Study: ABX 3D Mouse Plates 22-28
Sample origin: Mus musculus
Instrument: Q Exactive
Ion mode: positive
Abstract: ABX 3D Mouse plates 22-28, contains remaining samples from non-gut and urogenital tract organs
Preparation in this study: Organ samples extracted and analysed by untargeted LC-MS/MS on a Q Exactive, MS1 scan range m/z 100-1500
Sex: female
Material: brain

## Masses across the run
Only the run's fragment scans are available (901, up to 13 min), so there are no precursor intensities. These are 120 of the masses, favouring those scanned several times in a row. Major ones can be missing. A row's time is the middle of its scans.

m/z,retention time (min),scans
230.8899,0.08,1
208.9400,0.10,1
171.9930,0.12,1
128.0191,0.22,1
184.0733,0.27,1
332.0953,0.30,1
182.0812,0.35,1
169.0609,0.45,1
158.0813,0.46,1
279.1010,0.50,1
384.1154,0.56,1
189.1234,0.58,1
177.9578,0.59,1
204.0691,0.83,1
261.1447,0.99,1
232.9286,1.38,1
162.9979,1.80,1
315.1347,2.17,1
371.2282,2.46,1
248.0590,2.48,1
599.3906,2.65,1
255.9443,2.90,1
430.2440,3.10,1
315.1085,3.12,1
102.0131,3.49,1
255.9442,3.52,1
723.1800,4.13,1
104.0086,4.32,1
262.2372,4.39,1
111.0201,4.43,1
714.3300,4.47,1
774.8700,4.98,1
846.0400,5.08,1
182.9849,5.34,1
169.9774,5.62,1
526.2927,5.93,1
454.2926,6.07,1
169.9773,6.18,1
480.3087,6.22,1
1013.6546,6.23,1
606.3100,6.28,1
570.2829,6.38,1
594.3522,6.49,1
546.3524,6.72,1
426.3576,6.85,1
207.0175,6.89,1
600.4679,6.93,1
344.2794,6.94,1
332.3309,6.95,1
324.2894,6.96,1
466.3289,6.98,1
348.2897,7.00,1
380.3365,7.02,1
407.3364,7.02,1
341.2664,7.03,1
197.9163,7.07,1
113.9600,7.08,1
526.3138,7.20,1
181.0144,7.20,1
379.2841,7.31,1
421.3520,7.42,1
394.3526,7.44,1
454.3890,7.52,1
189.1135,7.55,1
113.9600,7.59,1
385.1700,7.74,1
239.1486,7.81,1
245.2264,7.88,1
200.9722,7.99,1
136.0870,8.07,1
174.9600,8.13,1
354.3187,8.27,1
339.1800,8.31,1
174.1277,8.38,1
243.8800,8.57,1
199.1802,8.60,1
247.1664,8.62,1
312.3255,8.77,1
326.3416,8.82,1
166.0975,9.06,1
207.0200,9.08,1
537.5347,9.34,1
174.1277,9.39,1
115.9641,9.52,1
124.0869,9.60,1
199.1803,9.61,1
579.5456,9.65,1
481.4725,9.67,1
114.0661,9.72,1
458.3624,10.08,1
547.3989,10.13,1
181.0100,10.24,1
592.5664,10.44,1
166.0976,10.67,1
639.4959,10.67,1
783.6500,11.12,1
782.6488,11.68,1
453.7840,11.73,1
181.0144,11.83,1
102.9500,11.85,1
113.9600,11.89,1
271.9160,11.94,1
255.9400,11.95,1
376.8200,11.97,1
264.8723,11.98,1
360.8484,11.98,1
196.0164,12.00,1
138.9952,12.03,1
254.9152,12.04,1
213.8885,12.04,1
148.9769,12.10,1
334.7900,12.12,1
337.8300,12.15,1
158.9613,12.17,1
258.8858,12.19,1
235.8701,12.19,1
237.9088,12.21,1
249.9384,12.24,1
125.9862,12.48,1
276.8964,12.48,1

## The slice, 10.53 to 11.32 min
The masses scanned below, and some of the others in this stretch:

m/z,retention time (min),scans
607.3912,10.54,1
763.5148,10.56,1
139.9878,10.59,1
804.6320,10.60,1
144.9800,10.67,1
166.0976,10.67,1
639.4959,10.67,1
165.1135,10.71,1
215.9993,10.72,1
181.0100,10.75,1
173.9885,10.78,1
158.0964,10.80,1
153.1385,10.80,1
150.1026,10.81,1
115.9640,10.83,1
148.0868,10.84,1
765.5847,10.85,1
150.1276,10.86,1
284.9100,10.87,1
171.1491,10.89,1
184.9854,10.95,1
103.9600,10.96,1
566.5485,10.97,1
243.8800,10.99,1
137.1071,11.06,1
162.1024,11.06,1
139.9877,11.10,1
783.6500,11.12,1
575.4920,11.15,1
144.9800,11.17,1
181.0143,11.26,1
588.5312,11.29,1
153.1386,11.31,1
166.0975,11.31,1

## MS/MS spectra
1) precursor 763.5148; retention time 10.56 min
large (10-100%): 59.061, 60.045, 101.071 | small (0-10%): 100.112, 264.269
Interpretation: Low-mass fragments fit 101.071 C4H9N2O+, 100.112 C6H14N+, 60.045 C2H6NO+, 59.061 C2H7N2+.

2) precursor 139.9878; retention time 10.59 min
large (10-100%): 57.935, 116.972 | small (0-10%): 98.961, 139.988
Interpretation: Reads as inorganic or metal-containing ion.

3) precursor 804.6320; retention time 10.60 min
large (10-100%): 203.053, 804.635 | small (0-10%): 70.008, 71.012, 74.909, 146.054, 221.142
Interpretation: A weak lead: HexCer 40:2;O2, C46H87NO8, [M+Na]+.
Fragment ions:
71.012 = C3H3O2+
203.053 = C6H12NaO6+
804.635 = C46H87NNaO8+ precursor

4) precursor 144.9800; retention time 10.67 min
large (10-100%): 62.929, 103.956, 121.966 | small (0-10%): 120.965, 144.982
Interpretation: Reads as inorganic or metal-containing ion.

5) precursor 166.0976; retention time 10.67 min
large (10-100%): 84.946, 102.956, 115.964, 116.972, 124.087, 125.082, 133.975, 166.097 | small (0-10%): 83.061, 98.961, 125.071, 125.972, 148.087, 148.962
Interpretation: Composition C8H12N3O+; not identified further. A better scan would help confirm this. Some main peaks are unassigned, so the spectrum may be mixed.

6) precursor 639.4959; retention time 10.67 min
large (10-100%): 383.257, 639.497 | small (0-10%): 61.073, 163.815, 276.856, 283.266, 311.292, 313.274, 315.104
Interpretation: Tentative composition C39H68NaO5+.
Fragment ions:
313.274 = C19H37O3+
383.257 = C23H36NaO3+
639.497 = C39H68NaO5+ precursor

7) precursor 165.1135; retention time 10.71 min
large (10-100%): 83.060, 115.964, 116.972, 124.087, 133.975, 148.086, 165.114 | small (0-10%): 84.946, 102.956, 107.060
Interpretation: Tentative composition C8H13N4+. A better scan would help confirm this. Some main peaks are unassigned, so the spectrum may be mixed.

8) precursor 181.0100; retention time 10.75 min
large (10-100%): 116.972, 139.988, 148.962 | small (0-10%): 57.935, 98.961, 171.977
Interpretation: Reads as inorganic or metal-containing ion.

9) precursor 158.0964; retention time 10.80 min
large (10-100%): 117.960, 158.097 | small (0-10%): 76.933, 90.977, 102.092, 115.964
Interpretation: Reads as inorganic or metal-containing ion.

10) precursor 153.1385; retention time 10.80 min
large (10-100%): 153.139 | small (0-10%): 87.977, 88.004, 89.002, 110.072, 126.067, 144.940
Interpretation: Tentative composition C9H17N2+. A better scan would help confirm this.

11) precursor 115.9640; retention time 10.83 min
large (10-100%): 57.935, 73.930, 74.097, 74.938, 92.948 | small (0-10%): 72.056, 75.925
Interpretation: Reads as inorganic or metal-containing ion.

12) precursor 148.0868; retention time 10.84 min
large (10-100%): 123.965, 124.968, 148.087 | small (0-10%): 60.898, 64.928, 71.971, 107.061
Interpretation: Tentative composition C8H10N3+.

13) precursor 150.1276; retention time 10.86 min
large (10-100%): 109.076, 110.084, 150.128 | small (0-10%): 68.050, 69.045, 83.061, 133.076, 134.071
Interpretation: Composition C10H16N+; not identified further.

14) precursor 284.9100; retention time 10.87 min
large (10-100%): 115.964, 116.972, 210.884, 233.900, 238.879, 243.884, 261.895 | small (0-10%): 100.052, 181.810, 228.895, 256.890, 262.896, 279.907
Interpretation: Reads as inorganic or metal-containing ion.

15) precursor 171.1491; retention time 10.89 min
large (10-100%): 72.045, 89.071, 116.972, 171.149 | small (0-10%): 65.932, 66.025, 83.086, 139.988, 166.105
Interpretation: Tentatively 3-Cyclohexyl-1,1-dimethylurea, CN(C)C(=O)NC1CCCCC1 (C9H18N2O, [M+H]+).
Fragment ions:
72.045 = C3H6NO+
83.086 = C6H11+
89.071 = C3H9N2O+
171.149 = C9H19N2O+ precursor
Candidates for C9H18N2O [M+H]+, with the chance of each:
3-Cyclohexyl-1,1-dimethylurea, CN(C)C(=O)NC1CCCCC1 (0.57)
something else (0.43)

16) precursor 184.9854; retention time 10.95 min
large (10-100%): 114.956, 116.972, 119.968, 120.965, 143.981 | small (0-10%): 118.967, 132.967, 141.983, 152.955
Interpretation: Reads as inorganic or metal-containing ion.

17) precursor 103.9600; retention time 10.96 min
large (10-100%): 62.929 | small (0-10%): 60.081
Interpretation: Reads as inorganic or metal-containing ion.

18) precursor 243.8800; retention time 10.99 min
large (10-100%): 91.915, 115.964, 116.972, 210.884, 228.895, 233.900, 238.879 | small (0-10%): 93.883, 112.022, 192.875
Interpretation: Reads as inorganic or metal-containing ion.

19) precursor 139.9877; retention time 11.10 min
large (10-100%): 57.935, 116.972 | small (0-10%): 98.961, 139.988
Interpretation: Reads as inorganic or metal-containing ion.

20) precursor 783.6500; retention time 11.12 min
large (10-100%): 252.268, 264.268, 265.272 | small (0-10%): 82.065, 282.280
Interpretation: A weak lead: HexCer 40:2;O2, C46H87NO8, [M+H]+. The selected precursor is its M+1 isotope peak.

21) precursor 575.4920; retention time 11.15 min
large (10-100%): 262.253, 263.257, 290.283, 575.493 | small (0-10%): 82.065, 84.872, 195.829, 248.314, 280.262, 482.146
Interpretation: Tentative composition C34H68KN2O2+. Another ion of the same compound would help confirm this.
Fragment ions:
82.065 = C5H8N+
262.253 = C18H32N+
290.283 = C20H36N+
575.493 = C34H68KN2O2+ precursor

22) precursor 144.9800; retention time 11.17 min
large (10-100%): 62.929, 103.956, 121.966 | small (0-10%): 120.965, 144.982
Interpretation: Reads as inorganic or metal-containing ion. A better scan would help confirm this.

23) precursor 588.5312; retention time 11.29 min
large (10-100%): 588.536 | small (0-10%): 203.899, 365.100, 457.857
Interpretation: Composition C36H71NNaO3+; not identified further. Another ion of the same compound would help confirm this.

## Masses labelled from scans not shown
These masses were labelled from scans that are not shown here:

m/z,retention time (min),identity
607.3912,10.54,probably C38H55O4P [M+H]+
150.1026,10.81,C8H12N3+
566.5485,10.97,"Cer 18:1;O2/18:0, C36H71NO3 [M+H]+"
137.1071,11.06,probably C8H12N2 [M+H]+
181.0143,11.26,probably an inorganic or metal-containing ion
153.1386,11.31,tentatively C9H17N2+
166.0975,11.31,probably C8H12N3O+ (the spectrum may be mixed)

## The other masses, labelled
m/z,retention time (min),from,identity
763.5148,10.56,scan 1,not assigned
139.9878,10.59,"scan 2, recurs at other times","probably an inorganic or metal-containing ion (perhaps background, or a peak's tail)"
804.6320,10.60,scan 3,"tentatively HexCer 40:2;O2, C46H87NO8 [M+Na]+"
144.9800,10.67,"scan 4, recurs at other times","probably an inorganic or metal-containing ion (perhaps background, or a peak's tail)"
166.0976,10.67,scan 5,probably C8H12N3O+ (the spectrum may be mixed)
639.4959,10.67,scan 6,tentatively C39H68NaO5+
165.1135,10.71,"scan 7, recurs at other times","tentatively C8H13N4+ (the spectrum may be mixed) (perhaps background, or a peak's tail)"
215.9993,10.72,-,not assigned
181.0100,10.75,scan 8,probably an inorganic or metal-containing ion
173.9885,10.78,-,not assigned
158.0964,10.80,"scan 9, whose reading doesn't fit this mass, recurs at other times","not assigned (perhaps background, or a peak's tail)"
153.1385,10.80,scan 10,tentatively C9H17N2+
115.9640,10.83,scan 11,probably an inorganic or metal-containing ion
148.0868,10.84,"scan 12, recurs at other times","tentatively C8H10N3+ (perhaps background, or a peak's tail)"
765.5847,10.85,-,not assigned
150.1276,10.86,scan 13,probably C10H16N+
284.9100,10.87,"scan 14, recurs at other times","probably an inorganic or metal-containing ion (perhaps background, or a peak's tail)"
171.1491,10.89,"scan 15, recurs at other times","tentatively 3-Cyclohexyl-1,1-dimethylurea, C9H18N2O [M+H]+ (perhaps background, or a peak's tail)"
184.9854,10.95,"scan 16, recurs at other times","probably an inorganic or metal-containing ion (perhaps background, or a peak's tail)"
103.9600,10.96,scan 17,probably an inorganic or metal-containing ion
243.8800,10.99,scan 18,probably an inorganic or metal-containing ion
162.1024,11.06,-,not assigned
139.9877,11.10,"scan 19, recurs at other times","probably an inorganic or metal-containing ion (perhaps background, or a peak's tail)"
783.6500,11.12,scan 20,perhaps an isotope peak of C46H88NO8+
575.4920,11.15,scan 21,tentatively C34H68KN2O2+
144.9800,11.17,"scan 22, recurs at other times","probably an inorganic or metal-containing ion (perhaps background, or a peak's tail)"
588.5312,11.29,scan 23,probably C36H71NNaO3+